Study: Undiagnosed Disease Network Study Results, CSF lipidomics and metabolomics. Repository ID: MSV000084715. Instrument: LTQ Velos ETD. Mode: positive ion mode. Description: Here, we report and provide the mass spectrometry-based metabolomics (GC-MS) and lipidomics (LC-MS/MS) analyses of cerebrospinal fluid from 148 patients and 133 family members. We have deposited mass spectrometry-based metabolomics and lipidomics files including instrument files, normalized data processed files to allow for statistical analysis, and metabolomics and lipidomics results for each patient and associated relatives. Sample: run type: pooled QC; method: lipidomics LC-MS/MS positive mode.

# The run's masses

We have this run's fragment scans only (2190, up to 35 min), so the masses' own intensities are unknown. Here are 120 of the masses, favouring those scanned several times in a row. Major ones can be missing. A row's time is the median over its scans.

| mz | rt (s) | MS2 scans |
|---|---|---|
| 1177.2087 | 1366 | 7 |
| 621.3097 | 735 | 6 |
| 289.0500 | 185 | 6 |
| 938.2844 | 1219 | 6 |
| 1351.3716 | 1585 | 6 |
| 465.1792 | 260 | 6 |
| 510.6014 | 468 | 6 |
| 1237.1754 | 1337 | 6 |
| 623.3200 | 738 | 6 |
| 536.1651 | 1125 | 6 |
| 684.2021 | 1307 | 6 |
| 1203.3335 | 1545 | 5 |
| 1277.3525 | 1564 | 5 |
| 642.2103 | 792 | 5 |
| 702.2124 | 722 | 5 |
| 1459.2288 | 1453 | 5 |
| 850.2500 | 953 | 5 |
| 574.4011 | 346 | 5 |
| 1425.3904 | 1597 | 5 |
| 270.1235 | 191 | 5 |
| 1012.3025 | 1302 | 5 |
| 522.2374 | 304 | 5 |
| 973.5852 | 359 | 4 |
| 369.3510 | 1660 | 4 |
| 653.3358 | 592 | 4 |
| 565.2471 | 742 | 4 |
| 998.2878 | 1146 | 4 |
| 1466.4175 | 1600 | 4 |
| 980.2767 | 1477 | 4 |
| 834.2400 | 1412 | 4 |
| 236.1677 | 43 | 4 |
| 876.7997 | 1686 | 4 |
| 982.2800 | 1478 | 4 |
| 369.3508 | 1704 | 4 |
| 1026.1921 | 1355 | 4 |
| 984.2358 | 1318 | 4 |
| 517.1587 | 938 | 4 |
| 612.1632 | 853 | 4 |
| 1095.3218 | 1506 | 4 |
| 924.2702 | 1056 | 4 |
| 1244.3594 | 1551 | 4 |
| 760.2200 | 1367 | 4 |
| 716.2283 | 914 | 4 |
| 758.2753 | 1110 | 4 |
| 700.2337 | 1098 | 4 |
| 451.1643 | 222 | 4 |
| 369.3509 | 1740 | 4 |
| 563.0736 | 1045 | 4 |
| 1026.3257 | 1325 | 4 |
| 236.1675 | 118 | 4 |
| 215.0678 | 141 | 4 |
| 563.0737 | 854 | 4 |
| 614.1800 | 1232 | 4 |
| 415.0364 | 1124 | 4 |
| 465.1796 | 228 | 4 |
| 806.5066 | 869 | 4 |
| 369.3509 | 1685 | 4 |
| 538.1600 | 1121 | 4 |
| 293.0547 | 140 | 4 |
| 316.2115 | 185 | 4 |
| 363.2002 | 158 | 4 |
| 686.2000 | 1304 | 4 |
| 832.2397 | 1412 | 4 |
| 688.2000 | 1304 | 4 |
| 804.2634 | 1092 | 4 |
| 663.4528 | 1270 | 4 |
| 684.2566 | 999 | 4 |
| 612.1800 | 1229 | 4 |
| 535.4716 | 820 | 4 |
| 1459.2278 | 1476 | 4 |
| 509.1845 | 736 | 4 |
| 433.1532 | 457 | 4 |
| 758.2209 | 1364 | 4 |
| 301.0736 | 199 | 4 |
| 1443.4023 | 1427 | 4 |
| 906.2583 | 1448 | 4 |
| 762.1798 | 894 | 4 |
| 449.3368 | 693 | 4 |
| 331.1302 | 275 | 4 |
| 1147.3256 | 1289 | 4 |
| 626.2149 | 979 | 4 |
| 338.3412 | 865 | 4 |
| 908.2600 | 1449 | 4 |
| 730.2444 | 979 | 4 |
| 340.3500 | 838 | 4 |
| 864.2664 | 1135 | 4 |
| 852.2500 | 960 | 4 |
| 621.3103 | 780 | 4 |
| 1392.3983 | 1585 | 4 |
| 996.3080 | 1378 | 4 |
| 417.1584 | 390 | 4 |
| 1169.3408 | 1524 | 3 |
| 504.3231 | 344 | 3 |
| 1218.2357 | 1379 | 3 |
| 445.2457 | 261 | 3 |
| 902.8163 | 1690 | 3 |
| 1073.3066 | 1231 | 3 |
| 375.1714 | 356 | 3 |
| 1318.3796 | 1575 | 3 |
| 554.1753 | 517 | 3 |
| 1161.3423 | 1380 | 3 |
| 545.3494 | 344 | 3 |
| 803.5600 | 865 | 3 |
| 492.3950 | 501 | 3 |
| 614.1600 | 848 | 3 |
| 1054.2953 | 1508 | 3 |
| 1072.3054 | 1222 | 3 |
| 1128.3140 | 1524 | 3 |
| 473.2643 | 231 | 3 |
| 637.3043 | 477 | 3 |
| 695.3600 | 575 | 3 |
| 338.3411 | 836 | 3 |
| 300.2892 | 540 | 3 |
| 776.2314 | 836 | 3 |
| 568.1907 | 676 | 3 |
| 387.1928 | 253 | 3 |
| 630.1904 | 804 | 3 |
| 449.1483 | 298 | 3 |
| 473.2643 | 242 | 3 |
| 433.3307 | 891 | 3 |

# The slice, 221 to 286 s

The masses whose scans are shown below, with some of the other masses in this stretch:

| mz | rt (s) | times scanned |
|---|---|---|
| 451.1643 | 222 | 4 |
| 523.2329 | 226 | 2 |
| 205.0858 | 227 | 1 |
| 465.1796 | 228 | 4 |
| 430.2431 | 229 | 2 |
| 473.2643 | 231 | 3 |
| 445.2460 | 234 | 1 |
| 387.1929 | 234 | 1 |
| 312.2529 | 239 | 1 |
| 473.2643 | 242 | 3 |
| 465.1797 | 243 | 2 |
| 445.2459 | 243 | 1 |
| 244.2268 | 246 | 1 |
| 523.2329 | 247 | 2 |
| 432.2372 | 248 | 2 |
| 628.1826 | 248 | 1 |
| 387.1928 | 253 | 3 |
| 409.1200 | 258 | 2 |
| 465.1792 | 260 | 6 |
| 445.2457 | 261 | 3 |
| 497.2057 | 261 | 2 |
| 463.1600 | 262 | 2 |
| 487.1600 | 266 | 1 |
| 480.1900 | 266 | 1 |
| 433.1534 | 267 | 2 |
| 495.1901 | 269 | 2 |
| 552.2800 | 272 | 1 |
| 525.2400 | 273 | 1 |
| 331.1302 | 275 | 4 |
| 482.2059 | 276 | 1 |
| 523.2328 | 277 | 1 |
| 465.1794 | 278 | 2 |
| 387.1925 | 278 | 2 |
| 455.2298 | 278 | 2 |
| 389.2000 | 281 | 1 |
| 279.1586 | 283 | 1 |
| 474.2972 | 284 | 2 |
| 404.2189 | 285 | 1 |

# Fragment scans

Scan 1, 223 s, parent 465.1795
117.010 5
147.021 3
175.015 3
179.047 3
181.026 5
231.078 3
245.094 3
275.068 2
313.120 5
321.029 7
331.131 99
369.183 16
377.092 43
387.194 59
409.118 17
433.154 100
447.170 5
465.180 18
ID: Precursor loses CH4O to 433.154, C4H8 to 409.118. Candidate ion formulas, none certain: C20H35O8P2+, score 0.81. If right, neutral C20H34O8P2, [M+H]+. Under C20H35O8P2+: peaks explained: 447.170 C20H33O7P2+, 433.154 C19H31O7P2+, 409.118 C16H27O8P2+, 377.092 C15H23O7P2+, 369.183 C19H30O5P+, 321.029 C11H15O7P2+, 313.120 C15H22O5P+, 181.026 C5H10O5P+.

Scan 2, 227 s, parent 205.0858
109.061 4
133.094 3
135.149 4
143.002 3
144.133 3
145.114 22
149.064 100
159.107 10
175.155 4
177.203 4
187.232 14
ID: Ion formula probably C12H13O3+. A better scan would help confirm this. Some main peaks are unassigned, so the spectrum may be mixed.

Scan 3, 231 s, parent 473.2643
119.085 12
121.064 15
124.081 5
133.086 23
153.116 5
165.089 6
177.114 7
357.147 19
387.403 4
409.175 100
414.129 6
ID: Low-mass fragments fit 133.086 C6H13O3+, 119.085 C9H11+. Often a marker: 133.086 (polyethylene glycol unit); isomers are possible.

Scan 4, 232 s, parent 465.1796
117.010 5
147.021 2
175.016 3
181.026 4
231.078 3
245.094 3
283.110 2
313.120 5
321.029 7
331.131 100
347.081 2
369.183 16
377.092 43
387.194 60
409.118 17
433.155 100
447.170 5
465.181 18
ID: Precursor loses CH4O to 433.155, C4H8 to 409.118. Candidate ion formulas, none certain: C20H35O8P2+, score 0.79. If right, neutral C20H34O8P2, [M+H]+. Under C20H35O8P2+: assigned product ions: 447.170 C20H33O7P2+, 433.155 C19H31O7P2+, 409.118 C16H27O8P2+, 377.092 C15H23O7P2+, 369.183 C19H30O5P+, 321.029 C11H15O7P2+, 313.120 C15H22O5P+, 181.026 C5H10O5P+.

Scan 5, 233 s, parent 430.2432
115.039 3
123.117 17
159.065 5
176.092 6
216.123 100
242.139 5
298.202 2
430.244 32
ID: Likely COC(=O)CCC(=O)OCCN1C(C)(C)CC(OC(=O)CCC(=O)OC)CC1(C)C (C21H35NO8, [M+H]+). Confidence 0.77. Class: Carboxylic acids and derivatives.
Peaks: 430.244 precursor | 242.139 C12H20NO4+ (loss of C9H16O4) | 216.123 C10H18NO4+ | 176.092 C7H14NO4+ | 159.065 C7H11O4+ (piece *CCOC(=O)CCC(=O)OC) | 123.117 C9H15+
Candidates for C21H35NO8 [M+H]+, with the chance of each: 77% COC(=O)CCC(=O)OCCN1C(C)(C)CC(OC(=O)CCC(=O)OC)CC1(C)C | 23% other

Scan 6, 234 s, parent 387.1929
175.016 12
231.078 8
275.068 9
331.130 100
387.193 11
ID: Precursor loses C4H8 to 331.130. Candidate ion formulas, none certain: C19H32O6P+, score 0.24.

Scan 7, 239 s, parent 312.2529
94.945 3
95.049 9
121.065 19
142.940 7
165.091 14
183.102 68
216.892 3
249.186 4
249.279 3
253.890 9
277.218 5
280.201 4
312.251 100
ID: Tentatively NP-40, CC(C)(C)CC(C)(C)c1ccc(OCCOCCO)cc1 or a related isomer (C18H30O3, [M+NH4]+). Confidence 0.51.
Peaks: 312.251 precursor | 183.102 C10H15O3+ (loss of C8H19N) | 165.091 C10H13O2+ | 121.065 C8H9O+ | 95.049 C6H7O+
Candidates for C18H30O3 [M+NH4]+, with the chance of each: 43% NP-40, CC(C)(C)CC(C)(C)c1ccc(OCCOCCO)cc1 | 57% other

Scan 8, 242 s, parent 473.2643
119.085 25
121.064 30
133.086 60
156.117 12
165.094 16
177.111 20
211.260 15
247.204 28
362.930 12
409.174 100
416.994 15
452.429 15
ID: Low-mass fragments fit 133.086 C6H13O3+, 121.064 C8H9O+. Often a marker: 133.086 (polyethylene glycol unit); isomers are possible.

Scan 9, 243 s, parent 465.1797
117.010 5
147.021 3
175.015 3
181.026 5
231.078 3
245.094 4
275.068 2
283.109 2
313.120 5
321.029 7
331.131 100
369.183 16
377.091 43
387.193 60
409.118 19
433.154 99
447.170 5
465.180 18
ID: Precursor loses CH4O to 433.154, C4H8 to 409.118. Candidate ion formulas, none certain: C20H35O8P2+, score 0.79. If right, neutral C20H34O8P2, [M+H]+. Under C20H35O8P2+: assigned product ions: 447.170 C20H33O7P2+, 433.154 C19H31O7P2+, 409.118 C16H27O8P2+, 377.091 C15H23O7P2+, 369.183 C19H30O5P+, 321.029 C11H15O7P2+, 313.120 C15H22O5P+, 181.026 C5H10O5P+.

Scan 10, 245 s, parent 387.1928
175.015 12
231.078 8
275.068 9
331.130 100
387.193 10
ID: Precursor loses C4H8 to 331.130. Candidate ion formulas, none certain: C19H32O6P+, score 0.51. Under C19H32O6P+: peaks explained: 331.130 C15H24O6P+, 275.068 C11H16O6P+, 231.078 C10H16O4P+, 175.015 C6H8O4P+.

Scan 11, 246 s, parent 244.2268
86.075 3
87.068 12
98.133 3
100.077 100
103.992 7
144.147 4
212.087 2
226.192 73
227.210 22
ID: Ion formula probably C14H30NO2+.

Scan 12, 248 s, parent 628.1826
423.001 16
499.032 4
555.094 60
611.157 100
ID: Precursor loses NH3 to 611.157. Candidate ion formulas, none certain: C22H34N3O18+, score 0.74; C25H35NNaO16+, score 0.16. Under C22H34N3O18+: fragments: 611.157 C22H31N2O18+, 555.094 C18H23N2O18+, 499.032 C14H15N2O18+, 423.001 C8H11N2O18+.

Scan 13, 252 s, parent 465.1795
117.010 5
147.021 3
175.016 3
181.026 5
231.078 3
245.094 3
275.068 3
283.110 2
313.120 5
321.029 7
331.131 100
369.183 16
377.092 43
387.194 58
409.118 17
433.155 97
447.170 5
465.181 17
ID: Precursor loses CH4O to 433.155, C4H8 to 409.118. Candidate ion formulas, none certain: C20H35O8P2+, score 0.82. If right, neutral C20H34O8P2, [M+H]+. Under C20H35O8P2+: fragments: 447.170 C20H33O7P2+, 433.155 C19H31O7P2+, 409.118 C16H27O8P2+, 377.092 C15H23O7P2+, 369.183 C19H30O5P+, 321.029 C11H15O7P2+, 313.120 C15H22O5P+, 181.026 C5H10O5P+.

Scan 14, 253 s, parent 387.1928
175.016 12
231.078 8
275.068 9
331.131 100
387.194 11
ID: Precursor loses C4H8 to 331.131. Candidate ion formulas, none certain: C19H32O6P+, score 0.46.

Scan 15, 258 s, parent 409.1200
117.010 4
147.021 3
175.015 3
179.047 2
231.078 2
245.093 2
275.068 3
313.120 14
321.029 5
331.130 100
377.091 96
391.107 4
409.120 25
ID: Reads as metal adduct ion. Confidence 0.80.

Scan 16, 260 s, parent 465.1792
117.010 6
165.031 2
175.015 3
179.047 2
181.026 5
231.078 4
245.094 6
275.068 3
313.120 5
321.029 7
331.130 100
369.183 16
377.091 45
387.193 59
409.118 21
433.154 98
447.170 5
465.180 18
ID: Precursor loses CH4O to 433.154, C4H8 to 409.118. Candidate ion formulas, none certain: C20H35O8P2+, score 0.81. If right, neutral C20H34O8P2, [M+H]+. Under C20H35O8P2+: assigned ions: 447.170 C20H33O7P2+, 433.154 C19H31O7P2+, 409.118 C16H27O8P2+, 377.091 C15H23O7P2+, 369.183 C19H30O5P+, 321.029 C11H15O7P2+, 313.120 C15H22O5P+, 245.094 C11H18O4P+, 181.026 C5H10O5P+.

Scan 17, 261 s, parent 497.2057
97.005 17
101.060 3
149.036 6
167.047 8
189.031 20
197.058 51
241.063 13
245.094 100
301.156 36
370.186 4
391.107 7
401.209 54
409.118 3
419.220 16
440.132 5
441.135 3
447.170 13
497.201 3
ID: Ion formula probably C21H39O9P2+. Confidence 0.51.
Peaks: 497.201 precursor | 447.170 C20H33O7P2+ | 401.209 C20H34O6P+ (loss of CH5O3P) | 301.156 C15H26O4P+ (loss of C6H13O5P) | 245.094 C11H18O4P+ | 241.063 C11H14O4P+ | 197.058 C6H14O5P+ | 189.031 C7H10O4P+ | 167.047 C5H12O4P+ | 149.036 C5H10O3P+ | 97.005 CH6O3P+

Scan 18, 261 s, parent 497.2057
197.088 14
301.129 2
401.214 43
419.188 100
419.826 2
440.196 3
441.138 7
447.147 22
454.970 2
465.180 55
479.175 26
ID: Likely CCC(=O)Nc1cccc(Oc2nc(Nc3ccc(N4CCN(C)CC4)cc3OC)ncc2Cl)c1 (C25H29ClN6O3, [M+H]+). A better scan would help confirm this. Confidence 0.76.
Peaks: 465.180 C24H26ClN6O2+ (loss of CH4O) | 447.147 C24H22ClN5O2+• | 419.188 C24H26ClN5+•
Candidates for C25H29ClN6O3 [M+H]+, with the chance of each: 76% CCC(=O)Nc1cccc(Oc2nc(Nc3ccc(N4CCN(C)CC4)cc3OC)ncc2Cl)c1 | 24% other

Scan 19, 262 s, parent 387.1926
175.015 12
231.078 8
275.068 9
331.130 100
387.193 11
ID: Precursor loses C4H8 to 331.130. Candidate ion formulas, none certain: C19H32O6P+, score 0.60; C24H28NaO3+, score 0.08. If right, neutral C19H31O6P, [M+H]+. Under C19H32O6P+: peaks explained: 331.130 C15H24O6P+, 275.068 C11H16O6P+, 231.078 C10H16O4P+, 175.015 C6H8O4P+.

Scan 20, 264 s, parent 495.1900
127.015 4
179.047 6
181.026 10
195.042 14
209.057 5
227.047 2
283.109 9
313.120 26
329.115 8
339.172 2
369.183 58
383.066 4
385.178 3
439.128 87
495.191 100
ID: Precursor loses C4H8 to 439.128. Candidate ion formulas, none certain: C21H37O9P2+, score 0.84. If right, neutral C21H36O9P2, [M+H]+. Under C21H37O9P2+: fragments: 439.128 C17H29O9P2+, 383.066 C13H21O9P2+, 369.183 C19H30O5P+, 329.115 C15H22O6P+, 313.120 C15H22O5P+, 283.109 C14H20O4P+, 209.057 C7H14O5P+, 195.042 C6H12O5P+, 181.026 C5H10O5P+, 179.047 C6H12O4P+, 127.015 C2H8O4P+.

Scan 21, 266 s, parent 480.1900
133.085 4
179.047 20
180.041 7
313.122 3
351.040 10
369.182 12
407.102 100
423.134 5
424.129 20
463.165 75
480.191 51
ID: Precursor loses NH3 to 463.165.

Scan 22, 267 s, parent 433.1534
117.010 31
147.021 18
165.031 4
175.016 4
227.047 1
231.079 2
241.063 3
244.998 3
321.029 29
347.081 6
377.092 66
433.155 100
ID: Ion formula probably C19H31O7P2+. Confidence 0.54.
Peaks: 433.155 precursor | 377.092 C15H23O7P2+ (loss of C4H8) | 347.081 C14H21O6P2+ (loss of C5H10O) | 321.029 C11H15O7P2+ (loss of C8H16) | 244.998 C5H11O7P2+ (loss of C14H20) | 241.063 C11H14O4P+ (loss of C8H17O3P) | 175.016 C6H8O4P+ | 165.031 C5H10O4P+ | 147.021 C5H8O3P+
Candidates for C19H30O7P2 [M+H]+, with the chance of each: 16% CC(C)(C)c1ccc(OP2(=O)OCC3(COP(=O)(O)C3)CO2)c(C(C)(C)C)c1 (in silico) | 84% other

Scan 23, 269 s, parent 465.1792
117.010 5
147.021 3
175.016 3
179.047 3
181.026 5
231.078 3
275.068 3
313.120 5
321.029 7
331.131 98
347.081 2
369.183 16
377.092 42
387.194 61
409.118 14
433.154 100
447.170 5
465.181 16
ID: Precursor loses CH4O to 433.154, C4H8 to 409.118. Candidate ion formulas, none certain: C20H35O8P2+, score 0.81. If right, neutral C20H34O8P2, [M+H]+. Under C20H35O8P2+: fragments: 447.170 C20H33O7P2+, 433.154 C19H31O7P2+, 409.118 C16H27O8P2+, 377.092 C15H23O7P2+, 369.183 C19H30O5P+, 321.029 C11H15O7P2+, 313.120 C15H22O5P+, 181.026 C5H10O5P+.

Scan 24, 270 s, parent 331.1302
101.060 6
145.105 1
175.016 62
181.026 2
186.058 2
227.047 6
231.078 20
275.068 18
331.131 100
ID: Ion formula probably C15H24O6P+. Confidence 0.50.
Peaks: 331.131 precursor | 275.068 C11H16O6P+ (loss of C4H8) | 231.078 C10H16O4P+ (loss of C5H8O2) | 227.047 C10H12O4P+ (loss of C5H12O2) | 175.016 C6H8O4P+ (loss of C9H16O2) | 101.060 C5H9O2+
Candidates for C15H23O6P [M+H]+, with the chance of each: 15% CCCCOP(=O)(OCC1(CO)COC1)Oc1ccccc1 (in silico) | 85% other

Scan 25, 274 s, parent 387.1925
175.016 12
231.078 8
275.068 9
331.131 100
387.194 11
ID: Precursor loses C4H8 to 331.131. Candidate ion formulas, none certain: C19H32O6P+, score 0.60; C24H28NaO3+, score 0.10. If right, neutral C19H31O6P, [M+H]+. Under C19H32O6P+: assigned ions: 331.131 C15H24O6P+, 275.068 C11H16O6P+, 231.078 C10H16O4P+, 175.016 C6H8O4P+.

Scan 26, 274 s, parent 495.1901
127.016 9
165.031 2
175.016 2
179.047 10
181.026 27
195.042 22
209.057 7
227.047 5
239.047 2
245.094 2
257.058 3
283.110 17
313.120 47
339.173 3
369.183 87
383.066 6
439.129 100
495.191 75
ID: Precursor loses C4H8 to 439.129. Candidate ion formulas, none certain: C21H37O9P2+, score 0.84. If right, neutral C21H36O9P2, [M+H]+. Under C21H37O9P2+: peaks explained: 439.129 C17H29O9P2+, 383.066 C13H21O9P2+, 369.183 C19H30O5P+, 313.120 C15H22O5P+, 283.110 C14H20O4P+, 227.047 C10H12O4P+, 209.057 C7H14O5P+, 195.042 C6H12O5P+, 181.026 C5H10O5P+, 179.047 C6H12O4P+, 127.016 C2H8O4P+.

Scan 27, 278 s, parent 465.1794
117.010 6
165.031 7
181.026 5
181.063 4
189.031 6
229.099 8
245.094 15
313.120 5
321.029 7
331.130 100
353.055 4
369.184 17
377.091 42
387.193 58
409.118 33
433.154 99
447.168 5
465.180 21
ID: Precursor loses CH4O to 433.154, C4H8 to 409.118. Candidate ion formulas, none certain: C20H35O8P2+, score 0.80. If right, neutral C20H34O8P2, [M+H]+. Under C20H35O8P2+: peaks explained: 447.168 C20H33O7P2+, 433.154 C19H31O7P2+, 409.118 C16H27O8P2+, 377.091 C15H23O7P2+, 369.184 C19H30O5P+, 353.055 C12H19O8P2+, 321.029 C11H15O7P2+, 313.120 C15H22O5P+, 245.094 C11H18O4P+, 229.099 C11H18O3P+, 189.031 C7H10O4P+, 181.026 C5H10O5P+, 165.031 C5H10O4P+.

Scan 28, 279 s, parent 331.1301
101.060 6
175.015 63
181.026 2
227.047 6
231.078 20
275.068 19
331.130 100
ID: Ion formula probably C15H24O6P+. Confidence 0.50.
Peaks: 331.130 precursor | 275.068 C11H16O6P+ (loss of C4H8) | 231.078 C10H16O4P+ (loss of C5H8O2) | 227.047 C10H12O4P+ (loss of C5H12O2) | 175.015 C6H8O4P+ (loss of C9H16O2) | 101.060 C5H9O2+
Candidates for C15H23O6P [M+H]+, with the chance of each: 15% CCCCOP(=O)(OCC1(CO)COC1)Oc1ccccc1 (in silico) | 85% other

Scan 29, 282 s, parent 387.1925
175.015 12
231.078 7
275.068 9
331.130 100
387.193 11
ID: Precursor loses C4H8 to 331.130. Candidate ion formulas, none certain: C19H32O6P+, score 0.59; C24H28NaO3+, score 0.09. If right, neutral C19H31O6P, [M+H]+. Under C19H32O6P+: peaks explained: 331.130 C15H24O6P+, 275.068 C11H16O6P+, 231.078 C10H16O4P+, 175.015 C6H8O4P+.

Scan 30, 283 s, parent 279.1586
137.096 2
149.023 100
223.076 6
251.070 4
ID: Tentatively Dibutyl phthalate, CCCCOC(=O)c1ccccc1C(=O)OCCCC or a related isomer (C16H22O4, [M+H]+). Confidence 0.51. Class: Benzene and substituted derivatives.
Peaks: 149.023 C8H5O3+ (loss of C8H18O)

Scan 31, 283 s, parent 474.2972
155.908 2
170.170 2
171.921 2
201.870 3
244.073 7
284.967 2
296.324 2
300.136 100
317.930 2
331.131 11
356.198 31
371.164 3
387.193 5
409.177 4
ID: Candidate ion formulas, none certain: C24H45NO6P+, score 0.61. If right, neutral C24H44NO6P, [M+H]+. Under C24H45NO6P+: peaks explained: 387.193 C19H32O6P+, 356.198 C18H31NO4P+, 331.131 C15H24O6P+, 300.136 C14H23NO4P+, 244.073 C10H15NO4P+.

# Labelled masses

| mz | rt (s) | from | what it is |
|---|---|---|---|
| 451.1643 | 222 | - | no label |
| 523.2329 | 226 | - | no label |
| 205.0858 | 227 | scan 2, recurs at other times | tentatively C12H13O3+ (the spectrum may be mixed) (perhaps background, or a peak's tail) |
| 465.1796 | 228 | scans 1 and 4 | no label |
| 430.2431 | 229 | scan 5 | likely COC(=O)CCC(=O)OCCN1C(C)(C)CC(OC(=O)CCC(=O)OC)CC1(C)C, C21H35NO8 [M+H]+, usually a lab contaminant |
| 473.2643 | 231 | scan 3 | no label |
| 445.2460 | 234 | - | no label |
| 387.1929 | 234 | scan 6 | no label |
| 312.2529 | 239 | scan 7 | tentatively NP-40 or an isomer, C18H30O3 [M+NH4]+, usually a lab contaminant |
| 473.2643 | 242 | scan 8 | no label |
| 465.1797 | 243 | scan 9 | no label |
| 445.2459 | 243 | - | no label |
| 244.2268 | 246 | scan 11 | tentatively C14H30NO2+ |
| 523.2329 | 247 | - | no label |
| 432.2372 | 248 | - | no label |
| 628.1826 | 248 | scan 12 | no label |
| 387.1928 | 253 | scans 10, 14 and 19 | no label |
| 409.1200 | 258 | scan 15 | probably a metal adduct ion |
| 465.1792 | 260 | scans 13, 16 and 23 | no label |
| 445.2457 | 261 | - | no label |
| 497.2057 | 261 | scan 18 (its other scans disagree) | likely CCC(=O)Nc1cccc(Oc2nc(Nc3ccc(N4CCN(C)CC4)cc3OC)ncc2Cl)c1, C25H29ClN6O3 [M+H]+ |
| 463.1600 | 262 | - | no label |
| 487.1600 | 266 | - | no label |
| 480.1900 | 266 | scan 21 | no label |
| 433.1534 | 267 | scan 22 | tentatively C19H31O7P2+ |
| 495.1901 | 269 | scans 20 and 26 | no label |
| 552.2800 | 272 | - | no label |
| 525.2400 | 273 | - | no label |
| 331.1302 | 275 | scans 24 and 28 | tentatively C15H24O6P+ |
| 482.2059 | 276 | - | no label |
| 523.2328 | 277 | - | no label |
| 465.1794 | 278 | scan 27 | no label |
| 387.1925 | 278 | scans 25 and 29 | no label |
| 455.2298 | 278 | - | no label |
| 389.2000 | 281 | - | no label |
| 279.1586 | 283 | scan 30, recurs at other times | tentatively Dibutyl phthalate or an isomer, C16H22O4 [M+H]+, usually a lab contaminant (perhaps background, or a peak's tail) |
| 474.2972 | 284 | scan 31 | no label |
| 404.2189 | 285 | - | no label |